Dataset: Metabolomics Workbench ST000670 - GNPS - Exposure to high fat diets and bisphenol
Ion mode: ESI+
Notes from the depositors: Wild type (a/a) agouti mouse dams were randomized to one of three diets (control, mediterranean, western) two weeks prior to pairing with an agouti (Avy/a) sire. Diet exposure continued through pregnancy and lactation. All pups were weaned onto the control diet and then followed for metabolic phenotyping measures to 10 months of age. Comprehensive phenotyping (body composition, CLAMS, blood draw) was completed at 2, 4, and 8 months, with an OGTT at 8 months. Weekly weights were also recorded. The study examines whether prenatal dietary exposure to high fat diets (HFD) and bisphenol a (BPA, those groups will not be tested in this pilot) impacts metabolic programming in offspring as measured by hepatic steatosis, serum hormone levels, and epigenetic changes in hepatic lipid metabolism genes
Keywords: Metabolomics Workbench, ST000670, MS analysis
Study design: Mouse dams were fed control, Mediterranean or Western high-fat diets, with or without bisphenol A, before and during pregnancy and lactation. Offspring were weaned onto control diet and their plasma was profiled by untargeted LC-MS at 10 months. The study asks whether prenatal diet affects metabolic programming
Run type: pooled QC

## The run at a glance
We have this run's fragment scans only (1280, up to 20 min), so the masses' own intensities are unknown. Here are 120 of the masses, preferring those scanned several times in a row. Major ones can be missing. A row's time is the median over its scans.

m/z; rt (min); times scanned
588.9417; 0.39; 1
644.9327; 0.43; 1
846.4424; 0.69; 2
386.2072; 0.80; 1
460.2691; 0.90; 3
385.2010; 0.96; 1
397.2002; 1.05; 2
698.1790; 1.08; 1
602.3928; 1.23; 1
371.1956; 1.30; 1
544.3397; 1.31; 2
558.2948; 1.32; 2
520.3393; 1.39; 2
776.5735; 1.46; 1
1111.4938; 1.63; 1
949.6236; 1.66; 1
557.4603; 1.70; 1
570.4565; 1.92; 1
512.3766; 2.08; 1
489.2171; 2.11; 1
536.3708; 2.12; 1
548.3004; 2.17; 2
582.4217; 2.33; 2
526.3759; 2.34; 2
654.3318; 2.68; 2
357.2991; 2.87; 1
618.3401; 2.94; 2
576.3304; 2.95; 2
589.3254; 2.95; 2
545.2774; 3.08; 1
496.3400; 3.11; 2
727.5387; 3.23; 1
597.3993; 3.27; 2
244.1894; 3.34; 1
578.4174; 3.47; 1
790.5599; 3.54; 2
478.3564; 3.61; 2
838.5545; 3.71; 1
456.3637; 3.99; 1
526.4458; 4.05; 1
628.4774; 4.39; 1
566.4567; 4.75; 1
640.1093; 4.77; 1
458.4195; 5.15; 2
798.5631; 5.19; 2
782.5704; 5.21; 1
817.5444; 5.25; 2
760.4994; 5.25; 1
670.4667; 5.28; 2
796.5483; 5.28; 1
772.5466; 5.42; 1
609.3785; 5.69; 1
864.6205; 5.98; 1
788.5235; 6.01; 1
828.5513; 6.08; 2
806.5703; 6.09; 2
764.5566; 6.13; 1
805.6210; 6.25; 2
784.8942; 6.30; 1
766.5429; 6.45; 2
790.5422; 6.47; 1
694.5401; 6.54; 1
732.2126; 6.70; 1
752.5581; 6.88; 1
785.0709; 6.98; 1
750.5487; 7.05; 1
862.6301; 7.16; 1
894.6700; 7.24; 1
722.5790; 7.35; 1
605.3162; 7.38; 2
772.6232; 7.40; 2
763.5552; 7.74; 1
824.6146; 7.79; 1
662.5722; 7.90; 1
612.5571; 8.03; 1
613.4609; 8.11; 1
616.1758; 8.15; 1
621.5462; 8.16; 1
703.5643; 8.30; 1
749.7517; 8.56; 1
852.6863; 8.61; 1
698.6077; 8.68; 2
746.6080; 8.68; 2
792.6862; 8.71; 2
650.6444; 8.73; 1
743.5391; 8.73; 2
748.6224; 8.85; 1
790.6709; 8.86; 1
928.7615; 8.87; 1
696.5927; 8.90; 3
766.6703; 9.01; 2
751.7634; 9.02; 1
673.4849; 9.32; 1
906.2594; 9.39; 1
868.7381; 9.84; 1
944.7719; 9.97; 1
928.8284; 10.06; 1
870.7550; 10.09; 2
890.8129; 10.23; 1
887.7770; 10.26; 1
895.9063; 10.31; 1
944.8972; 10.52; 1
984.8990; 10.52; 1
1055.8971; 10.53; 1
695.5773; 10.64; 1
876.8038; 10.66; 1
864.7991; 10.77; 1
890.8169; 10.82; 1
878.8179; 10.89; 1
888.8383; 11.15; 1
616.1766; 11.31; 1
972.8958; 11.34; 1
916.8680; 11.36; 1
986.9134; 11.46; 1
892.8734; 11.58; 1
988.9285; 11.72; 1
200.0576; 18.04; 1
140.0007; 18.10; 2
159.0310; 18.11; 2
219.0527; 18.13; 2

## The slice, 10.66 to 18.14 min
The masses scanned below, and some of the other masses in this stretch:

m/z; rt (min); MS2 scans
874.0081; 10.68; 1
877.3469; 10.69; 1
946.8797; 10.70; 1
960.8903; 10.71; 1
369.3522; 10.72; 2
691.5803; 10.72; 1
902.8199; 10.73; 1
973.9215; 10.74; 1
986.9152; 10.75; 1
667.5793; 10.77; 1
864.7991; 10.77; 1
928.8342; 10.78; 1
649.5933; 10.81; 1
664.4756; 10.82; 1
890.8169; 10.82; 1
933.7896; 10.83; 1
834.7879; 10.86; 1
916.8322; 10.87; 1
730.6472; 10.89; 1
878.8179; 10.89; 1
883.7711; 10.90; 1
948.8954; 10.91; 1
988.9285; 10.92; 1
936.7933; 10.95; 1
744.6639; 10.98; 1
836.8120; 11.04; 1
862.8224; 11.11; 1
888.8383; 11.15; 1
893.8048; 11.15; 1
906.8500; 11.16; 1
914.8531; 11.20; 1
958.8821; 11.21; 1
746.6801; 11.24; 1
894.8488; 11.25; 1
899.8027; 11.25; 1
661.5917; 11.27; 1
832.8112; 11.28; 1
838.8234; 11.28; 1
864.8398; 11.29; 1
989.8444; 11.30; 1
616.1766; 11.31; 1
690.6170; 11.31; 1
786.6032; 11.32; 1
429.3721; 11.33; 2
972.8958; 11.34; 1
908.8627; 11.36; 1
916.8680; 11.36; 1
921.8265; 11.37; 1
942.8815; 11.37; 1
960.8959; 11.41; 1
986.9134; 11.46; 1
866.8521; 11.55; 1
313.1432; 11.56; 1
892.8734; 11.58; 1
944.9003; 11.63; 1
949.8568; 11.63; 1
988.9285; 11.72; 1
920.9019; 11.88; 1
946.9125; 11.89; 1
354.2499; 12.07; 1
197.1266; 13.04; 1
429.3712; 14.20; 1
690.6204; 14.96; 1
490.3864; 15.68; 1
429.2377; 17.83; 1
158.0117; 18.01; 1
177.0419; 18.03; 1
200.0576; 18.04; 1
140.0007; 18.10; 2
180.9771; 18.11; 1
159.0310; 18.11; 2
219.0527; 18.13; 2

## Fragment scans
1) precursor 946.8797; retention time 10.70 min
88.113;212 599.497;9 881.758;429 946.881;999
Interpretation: Best ion formula, uncertain: C60H116NO6+.

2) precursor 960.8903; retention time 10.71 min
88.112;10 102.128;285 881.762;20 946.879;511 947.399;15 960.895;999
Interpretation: Best ion formula, uncertain: C61H118NO6+. Estimated probability 0.80.
Assigned peaks: m/z 960.895 precursor; m/z 946.879 C60H116NO6+ loss of CH2

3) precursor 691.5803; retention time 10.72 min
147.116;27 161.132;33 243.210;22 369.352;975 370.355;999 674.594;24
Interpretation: Tentative formulas, best first: C45H75N2O3+ 0.10.

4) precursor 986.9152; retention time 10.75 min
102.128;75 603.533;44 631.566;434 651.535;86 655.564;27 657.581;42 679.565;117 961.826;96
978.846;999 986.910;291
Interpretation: Composition C63H120NO6+; not identified further. This scan alone may not settle the call. Much of the strong signal is not assigned to this ion.

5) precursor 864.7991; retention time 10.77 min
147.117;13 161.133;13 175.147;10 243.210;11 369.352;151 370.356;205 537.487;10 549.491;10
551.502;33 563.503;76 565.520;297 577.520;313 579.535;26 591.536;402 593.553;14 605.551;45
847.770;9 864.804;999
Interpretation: triacylglycerol; TG 51:1; C54H102O6; [M+NH4]+. Only the total of carbons and double bonds is known.
Assigned peaks: m/z 864.804 precursor; m/z 605.551 C39H73O4+; m/z 591.536 C38H71O4+; m/z 579.535 C37H71O4+; m/z 577.520 C37H69O4+; m/z 565.520 C36H69O4+; m/z 563.503 C36H67O4+; m/z 551.502 C35H67O4+; m/z 369.352 C27H45+

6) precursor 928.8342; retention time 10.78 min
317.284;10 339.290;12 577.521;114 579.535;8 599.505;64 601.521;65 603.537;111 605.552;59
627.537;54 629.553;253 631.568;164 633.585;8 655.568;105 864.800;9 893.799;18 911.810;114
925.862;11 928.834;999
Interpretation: Level 3: TG 56:4 | C59H106O6 | [M+NH4]+.
Assigned peaks: m/z 928.834 precursor; m/z 911.810 C59H107O6+ loss of NH3; m/z 893.799 C59H105O5+ loss of H2O + NH3; m/z 655.568 C43H75O4+; m/z 631.568 C41H75O4+; m/z 629.553 C41H73O4+; m/z 627.537 C41H71O4+; m/z 605.552 C39H73O4+; m/z 603.537 C39H71O4+; m/z 601.521 C39H69O4+; m/z 599.505 C39H67O4+; m/z 577.521 C37H69O4+; m/z 339.290 C21H39O3+

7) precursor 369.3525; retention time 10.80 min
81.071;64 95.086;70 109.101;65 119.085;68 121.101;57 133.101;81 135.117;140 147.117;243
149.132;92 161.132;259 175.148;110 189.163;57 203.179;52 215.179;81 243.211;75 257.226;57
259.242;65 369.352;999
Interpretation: Composition C27H45+; not identified further. Estimated probability 1.00.
Assigned peaks: m/z 369.352 precursor; m/z 259.242 C19H31+; m/z 257.226 C19H29+; m/z 243.211 C18H27+; m/z 215.179 C16H23+; m/z 203.179 C15H23+; m/z 189.163 C14H21+; m/z 175.148 C13H19+; m/z 161.132 C12H17+; m/z 149.132 C11H17+; m/z 147.117 C11H15+; m/z 135.117 C10H15+; m/z 133.101 C10H13+; m/z 121.101 C9H13+; m/z 119.085 C9H11+; m/z 109.101 C8H13+; m/z 95.086 C7H11+; m/z 81.071 C6H9+

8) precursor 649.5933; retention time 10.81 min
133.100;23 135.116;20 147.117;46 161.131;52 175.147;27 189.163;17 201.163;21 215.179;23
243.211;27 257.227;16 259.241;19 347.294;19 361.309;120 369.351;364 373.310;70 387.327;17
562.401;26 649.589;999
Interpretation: Tentatively the lipid CE 18:2 (C45H76O2, [M+H]+). Estimated probability 0.56.
Assigned peaks: m/z 649.589 precursor; m/z 387.327 C26H43O2+; m/z 373.310 C25H41O2+; m/z 369.351 C27H45+; m/z 361.309 C24H41O2+; m/z 347.294 C23H39O2+; m/z 259.241 C19H31+; m/z 257.227 C19H29+; m/z 243.211 C18H27+; m/z 215.179 C16H23+; m/z 201.163 C15H21+; m/z 189.163 C14H21+; m/z 175.147 C13H19+; m/z 147.117 C11H15+; m/z 133.100 C10H13+

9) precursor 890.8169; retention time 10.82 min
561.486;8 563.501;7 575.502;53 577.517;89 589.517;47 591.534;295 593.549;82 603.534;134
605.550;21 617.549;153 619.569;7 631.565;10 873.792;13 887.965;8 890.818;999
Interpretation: Level 3: TG 53:2 | C56H104O6 | [M+NH4]+. Only the total of carbons and double bonds is known.
Assigned peaks: m/z 890.818 precursor; m/z 873.792 C56H105O6+ loss of NH3; m/z 617.549 C40H73O4+; m/z 605.550 C39H73O4+; m/z 603.534 C39H71O4+; m/z 593.549 C38H73O4+; m/z 591.534 C38H71O4+; m/z 589.517 C38H69O4+; m/z 577.517 C37H69O4+; m/z 575.502 C37H67O4+

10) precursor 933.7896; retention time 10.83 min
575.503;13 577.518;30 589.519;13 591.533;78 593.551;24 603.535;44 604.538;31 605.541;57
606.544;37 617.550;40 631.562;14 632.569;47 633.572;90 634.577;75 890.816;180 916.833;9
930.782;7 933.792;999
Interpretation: Elutes with scan 6, and the two masses fit one molecule, C59H106O6, as [M+NH4]+ there and [M+Na]+ here. So this ion is probably C59H106NaO6+.

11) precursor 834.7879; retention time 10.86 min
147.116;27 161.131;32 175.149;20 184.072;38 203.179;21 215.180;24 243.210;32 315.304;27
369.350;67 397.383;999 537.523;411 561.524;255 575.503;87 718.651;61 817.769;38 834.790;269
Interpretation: Best ion formula, uncertain: C53H104NO5+.
Assigned peaks: m/z 834.790 precursor; m/z 561.524 C37H69O3+; m/z 537.523 C35H69O3+; m/z 397.383 C29H49+; m/z 369.350 C27H45+

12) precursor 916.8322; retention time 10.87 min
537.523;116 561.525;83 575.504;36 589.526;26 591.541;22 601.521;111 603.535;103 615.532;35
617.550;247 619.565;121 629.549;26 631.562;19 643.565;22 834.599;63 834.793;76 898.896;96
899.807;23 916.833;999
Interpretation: Composition C58H110NO6+; not identified further. Estimated probability 0.99.
Assigned peaks: m/z 916.833 precursor; m/z 899.807 C58H107O6+ loss of NH3; m/z 834.793 C53H104NO5+ loss of C5H6O; m/z 643.565 C42H75O4+; m/z 629.549 C41H73O4+; m/z 619.565 C40H75O4+; m/z 617.550 C40H73O4+; m/z 615.532 C40H71O4+; m/z 603.535 C39H71O4+; m/z 601.521 C39H69O4+; m/z 575.504 C37H67O4+; m/z 561.525 C37H69O3+; m/z 537.523 C35H69O3+

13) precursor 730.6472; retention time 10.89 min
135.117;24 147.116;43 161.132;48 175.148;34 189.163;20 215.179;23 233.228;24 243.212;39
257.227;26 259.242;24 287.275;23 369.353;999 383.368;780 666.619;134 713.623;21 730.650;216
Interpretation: cholesteryl ester; CE 23:5; C50H80O2; [M+NH4]+.
Assigned peaks: m/z 730.650 precursor; m/z 666.619 C45H80NO2+ loss of C5H4; m/z 383.368 C28H47+; m/z 369.353 C27H45+; m/z 161.132 C12H17+

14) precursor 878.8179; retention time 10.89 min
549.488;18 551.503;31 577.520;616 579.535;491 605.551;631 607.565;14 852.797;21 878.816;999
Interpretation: triacylglycerol; TG 52:1; C55H104O6; [M+NH4]+.
Assigned peaks: m/z 878.816 precursor; m/z 605.551 C39H73O4+; m/z 579.535 C37H71O4+; m/z 577.520 C37H69O4+; m/z 551.503 C35H67O4+

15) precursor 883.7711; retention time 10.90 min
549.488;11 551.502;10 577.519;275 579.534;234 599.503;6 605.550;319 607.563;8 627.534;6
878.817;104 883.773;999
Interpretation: Comes out with scan 14, and together they fit one molecule, C55H104O6, as [M+NH4]+ there and [M+Na]+ here. The ion is then C55H104NaO6+.

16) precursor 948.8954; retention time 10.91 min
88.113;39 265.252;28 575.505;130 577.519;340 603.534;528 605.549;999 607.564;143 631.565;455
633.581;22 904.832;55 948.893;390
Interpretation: Likely formula C60H114O6 ([M+NH4]+, ion C60H118NO6+). Estimated probability 0.93. Class: Glycerolipids.
Assigned peaks: m/z 948.893 precursor; m/z 904.832 C57H110NO6+ loss of C3H8; m/z 607.564 C39H75O4+; m/z 605.549 C39H73O4+; m/z 577.519 C37H69O4+

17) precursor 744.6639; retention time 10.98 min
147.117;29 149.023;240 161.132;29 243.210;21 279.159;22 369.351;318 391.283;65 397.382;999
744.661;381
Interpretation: Tentatively CCC=CCC=CCC=CCC=CCC=CCCCCCC(=O)OC1CCC2(C)C(=CCC3C2CCC2(C)C(C(C)CCC(CC)C(C)C)CCC32)C1 or a related isomer (C51H82O2, [M+NH4]+). Estimated probability 0.52.
Assigned peaks: m/z 744.661 precursor; m/z 397.382 C29H49+; m/z 369.351 C27H45+

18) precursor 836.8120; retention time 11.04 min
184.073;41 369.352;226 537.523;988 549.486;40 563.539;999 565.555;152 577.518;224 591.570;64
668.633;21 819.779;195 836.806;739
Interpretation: Best ion formula, uncertain: C53H106NO5+.
Assigned peaks: m/z 836.806 precursor; m/z 819.779 C53H103O5+ loss of NH3; m/z 591.570 C39H75O3+; m/z 565.555 C37H73O3+; m/z 563.539 C37H71O3+; m/z 537.523 C35H69O3+; m/z 369.352 C27H45+

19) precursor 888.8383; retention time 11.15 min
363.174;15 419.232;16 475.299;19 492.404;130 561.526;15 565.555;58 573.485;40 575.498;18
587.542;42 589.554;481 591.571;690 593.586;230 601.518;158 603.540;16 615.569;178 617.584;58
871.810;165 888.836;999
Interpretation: Best ion formula, uncertain: C57H110NO5+.
Assigned peaks: m/z 888.836 precursor; m/z 871.810 C57H107O5+ loss of NH3; m/z 617.584 C41H77O3+; m/z 615.569 C41H75O3+; m/z 593.586 C39H77O3+; m/z 591.571 C39H75O3+; m/z 589.554 C39H73O3+; m/z 587.542 C39H71O3+; m/z 565.555 C37H73O3+; m/z 492.404 C30H54NO4+

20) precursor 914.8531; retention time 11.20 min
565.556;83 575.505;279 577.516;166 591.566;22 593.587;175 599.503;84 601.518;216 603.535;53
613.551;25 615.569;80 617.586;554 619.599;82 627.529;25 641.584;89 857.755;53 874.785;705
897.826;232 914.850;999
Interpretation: Best ion formula, uncertain: C59H112NO5+. Estimated probability 0.74.
Assigned peaks: m/z 914.850 precursor; m/z 897.826 C59H109O5+ loss of NH3; m/z 641.584 C43H77O3+; m/z 617.586 C41H77O3+; m/z 615.569 C41H75O3+; m/z 603.535 C39H71O4+; m/z 601.518 C39H69O4+; m/z 593.587 C39H77O3+; m/z 577.516 C37H69O4+; m/z 575.505 C37H67O4+; m/z 565.556 C37H73O3+

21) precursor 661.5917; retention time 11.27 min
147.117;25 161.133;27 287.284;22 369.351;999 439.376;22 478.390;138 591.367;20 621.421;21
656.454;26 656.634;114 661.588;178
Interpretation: Likely the lipid CE 17:0 (C44H78O2, [M+Na]+). This ion alone may not settle the call. Estimated probability 0.71.

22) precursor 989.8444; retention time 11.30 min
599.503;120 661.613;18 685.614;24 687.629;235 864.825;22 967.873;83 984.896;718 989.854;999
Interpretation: Best ion formula, uncertain: C63H114NaO6+.

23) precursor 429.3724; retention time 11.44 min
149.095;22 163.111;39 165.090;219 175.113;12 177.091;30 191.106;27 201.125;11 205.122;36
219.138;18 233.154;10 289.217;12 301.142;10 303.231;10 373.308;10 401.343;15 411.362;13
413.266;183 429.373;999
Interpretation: Composition C29H49O2+; not identified further. Estimated probability 0.99.
Candidates, with the chance of each: Cc1c(C)c2c(c(C)c1O)C=CC(C)(CCCC(C)CCCC(C)CCCC(C)C)O2 as [M+H]+: 12%; Tocopherylquinone, CC1=C(C)C(=O)C(CCC(C)(O)CCCC(C)CCCC(C)CCCC(C)C)=C(C)C1=O as [M+H-H2O]+: 9%; Cc1c(C)c2c(c(C)c1O)CCC(C)(CCCC(C)CCCC(C)CCCC(C)(C)O)O2 as [M+H-H2O]+: 4%; 13-hydroxy-alpha-tocopherol, Cc1c(C)c2c(c(C)c1O)CCC(C)(CCCC(C)CCCC(C)CCCC(C)CO)O2 as [M+H-H2O]+: 3%; not listed: 72%
Assigned peaks: m/z 429.373 precursor; m/z 411.362 C29H47O+ loss of H2O; m/z 401.343 C27H45O2+ loss of C2H4; m/z 373.308 C25H41O2+ loss of C4H8; m/z 303.231 C20H31O2+; m/z 289.217 C19H29O2+; m/z 233.154 C15H21O2+; m/z 219.138 C14H19O2+; m/z 205.122 C13H17O2+; m/z 191.106 C12H15O2+; m/z 177.091 C11H13O2+; m/z 175.113 C12H15O+; m/z 165.090 C10H13O2+; m/z 163.111 C11H15O+

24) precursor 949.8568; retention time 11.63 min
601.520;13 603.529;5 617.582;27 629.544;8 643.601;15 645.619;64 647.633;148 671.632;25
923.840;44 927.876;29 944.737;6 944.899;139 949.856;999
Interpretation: Best ion formula, uncertain: C61H114NaO5+.
Assigned peaks: m/z 949.856 precursor; m/z 617.582 C39H78NaO3+

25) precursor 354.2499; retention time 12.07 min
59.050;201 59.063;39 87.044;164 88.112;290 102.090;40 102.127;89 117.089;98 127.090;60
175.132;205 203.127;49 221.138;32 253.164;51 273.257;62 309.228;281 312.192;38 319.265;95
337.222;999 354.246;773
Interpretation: Tentative formulas, best first: C16H36NO7+ 0.68. Assuming C16H36NO7+: assigned product ions: 337.222 C16H33O7+, 309.228 C15H33O6+, 253.164 C11H25O6+, 175.132 C9H19O3+, 87.044 C4H7O2+. Losses from the precursor: NH3 to 337.222, CH3NO to 309.228.

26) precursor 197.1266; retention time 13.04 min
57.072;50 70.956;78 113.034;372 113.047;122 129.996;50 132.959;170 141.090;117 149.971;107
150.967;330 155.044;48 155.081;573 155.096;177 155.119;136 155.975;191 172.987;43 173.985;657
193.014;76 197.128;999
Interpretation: Likely formula C10H16N2O2 ([M+H]+, ion C10H17N2O2+).

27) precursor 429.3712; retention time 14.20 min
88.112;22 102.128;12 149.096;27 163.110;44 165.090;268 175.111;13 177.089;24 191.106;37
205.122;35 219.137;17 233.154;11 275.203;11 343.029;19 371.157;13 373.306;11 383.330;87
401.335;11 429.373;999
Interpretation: Losses from the precursor: C2H6O to 383.330. Small ions: 88.112 C5H14N+.

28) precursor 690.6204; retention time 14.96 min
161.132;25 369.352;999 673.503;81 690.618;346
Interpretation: Fragments are those of a cholesteryl ester. Mass fits CE 20:4, C47H76O2, as [M+NH4]+.
Assigned peaks: m/z 690.618 precursor; m/z 369.352 C27H45+

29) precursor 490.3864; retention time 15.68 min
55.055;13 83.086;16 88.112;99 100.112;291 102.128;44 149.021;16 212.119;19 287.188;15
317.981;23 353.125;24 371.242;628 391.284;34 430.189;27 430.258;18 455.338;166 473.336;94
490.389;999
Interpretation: Small ions: 102.128 C6H16N+, 100.112 C6H14N+, 88.112 C5H14N+.

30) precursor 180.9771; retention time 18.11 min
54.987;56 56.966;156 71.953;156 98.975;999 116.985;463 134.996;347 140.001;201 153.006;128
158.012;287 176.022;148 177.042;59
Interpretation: Likely calcium adduct ion: CaC4H6O4Na+. Estimated probability 0.73.

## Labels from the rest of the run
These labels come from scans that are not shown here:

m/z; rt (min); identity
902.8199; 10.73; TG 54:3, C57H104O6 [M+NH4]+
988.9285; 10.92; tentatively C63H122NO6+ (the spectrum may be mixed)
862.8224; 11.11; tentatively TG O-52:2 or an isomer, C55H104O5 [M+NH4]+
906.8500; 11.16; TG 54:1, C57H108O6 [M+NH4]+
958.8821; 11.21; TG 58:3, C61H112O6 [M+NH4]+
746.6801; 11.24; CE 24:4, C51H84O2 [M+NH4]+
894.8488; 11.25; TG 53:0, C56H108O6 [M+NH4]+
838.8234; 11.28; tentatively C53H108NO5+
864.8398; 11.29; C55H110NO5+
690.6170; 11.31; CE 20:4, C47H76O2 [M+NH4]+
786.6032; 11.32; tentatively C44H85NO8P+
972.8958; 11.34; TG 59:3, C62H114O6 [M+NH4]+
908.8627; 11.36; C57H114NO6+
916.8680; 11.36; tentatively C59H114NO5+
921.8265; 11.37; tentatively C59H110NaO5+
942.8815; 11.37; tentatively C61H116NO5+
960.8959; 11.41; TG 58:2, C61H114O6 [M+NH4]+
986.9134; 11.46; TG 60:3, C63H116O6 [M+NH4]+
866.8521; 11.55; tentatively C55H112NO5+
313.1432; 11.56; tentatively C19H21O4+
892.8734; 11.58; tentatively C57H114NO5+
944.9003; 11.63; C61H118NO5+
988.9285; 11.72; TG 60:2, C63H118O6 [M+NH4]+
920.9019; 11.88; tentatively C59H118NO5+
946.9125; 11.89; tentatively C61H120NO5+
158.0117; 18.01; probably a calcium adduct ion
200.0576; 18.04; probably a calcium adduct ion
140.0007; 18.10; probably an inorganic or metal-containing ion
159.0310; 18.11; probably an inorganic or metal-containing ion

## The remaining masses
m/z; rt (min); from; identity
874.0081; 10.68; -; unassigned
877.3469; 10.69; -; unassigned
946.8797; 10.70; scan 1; tentatively C60H116NO6+
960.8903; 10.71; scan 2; tentatively C61H118NO6+
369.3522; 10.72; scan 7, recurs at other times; C27H45+ (perhaps background, or a peak's tail)
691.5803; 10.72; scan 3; unassigned
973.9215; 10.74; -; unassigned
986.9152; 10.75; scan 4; probably C63H120NO6+ (the spectrum may be mixed)
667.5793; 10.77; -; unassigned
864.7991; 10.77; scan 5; TG 51:1, C54H102O6 [M+NH4]+
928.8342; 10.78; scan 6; TG 56:4, C59H106O6 [M+NH4]+
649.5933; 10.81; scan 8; tentatively CE 18:2, C45H76O2 [M+H]+
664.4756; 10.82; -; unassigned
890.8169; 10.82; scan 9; TG 53:2, C56H104O6 [M+NH4]+
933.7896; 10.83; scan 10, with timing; probably [M+Na]+ of the molecule that gives 928.8342 (TG 56:4)
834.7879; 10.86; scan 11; tentatively C53H104NO5+
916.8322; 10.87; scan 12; C58H110NO6+
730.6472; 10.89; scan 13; CE 23:5, C50H80O2 [M+NH4]+
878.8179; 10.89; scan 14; TG 52:1, C55H104O6 [M+NH4]+
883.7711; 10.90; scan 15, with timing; probably [M+Na]+ of the molecule that gives 878.8179 (TG 52:1)
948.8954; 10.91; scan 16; probably C60H114O6 [M+NH4]+
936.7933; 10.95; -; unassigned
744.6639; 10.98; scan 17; tentatively CCC=CCC=CCC=CCC=CCC=CCCCCCC(=O)OC1CCC2(C)C(=CCC3C2CCC2(C)C(C(C)CCC(CC)C(C)C)CCC32)C1 or an isomer, C51H82O2 [M+NH4]+
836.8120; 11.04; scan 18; tentatively C53H106NO5+
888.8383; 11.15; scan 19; tentatively C57H110NO5+
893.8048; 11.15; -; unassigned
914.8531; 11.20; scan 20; tentatively C59H112NO5+
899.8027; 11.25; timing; probably [M+Na]+ of the molecule that gives 894.8488 (TG 53:0)
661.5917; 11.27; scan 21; likely CE 17:0, C44H78O2 [M+Na]+
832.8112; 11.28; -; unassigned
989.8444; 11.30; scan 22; tentatively C63H114NaO6+
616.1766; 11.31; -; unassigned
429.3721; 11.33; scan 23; C29H49O2+
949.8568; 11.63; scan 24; tentatively C61H114NaO5+
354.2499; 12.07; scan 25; unassigned
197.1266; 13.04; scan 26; probably C10H16N2O2 [M+H]+
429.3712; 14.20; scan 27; unassigned
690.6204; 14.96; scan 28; CE 20:4, C47H76O2 [M+NH4]+
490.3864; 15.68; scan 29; unassigned
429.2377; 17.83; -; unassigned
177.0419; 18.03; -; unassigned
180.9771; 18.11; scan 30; probably a calcium adduct ion
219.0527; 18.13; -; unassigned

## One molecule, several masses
- At 10.78 min, 2 masses probably come from one molecule, TG 56:4 (C59H106O6): 928.8342 [M+NH4]+ and 933.7896 [M+Na]+.
- At 10.89 min, 2 masses probably come from one molecule, TG 52:1 (C55H104O6): 878.8179 [M+NH4]+ and 883.7711 [M+Na]+.
- At 11.25 min, 2 masses probably come from one molecule, TG 53:0 (C56H108O6): 894.8488 [M+NH4]+ and 899.8027 [M+Na]+.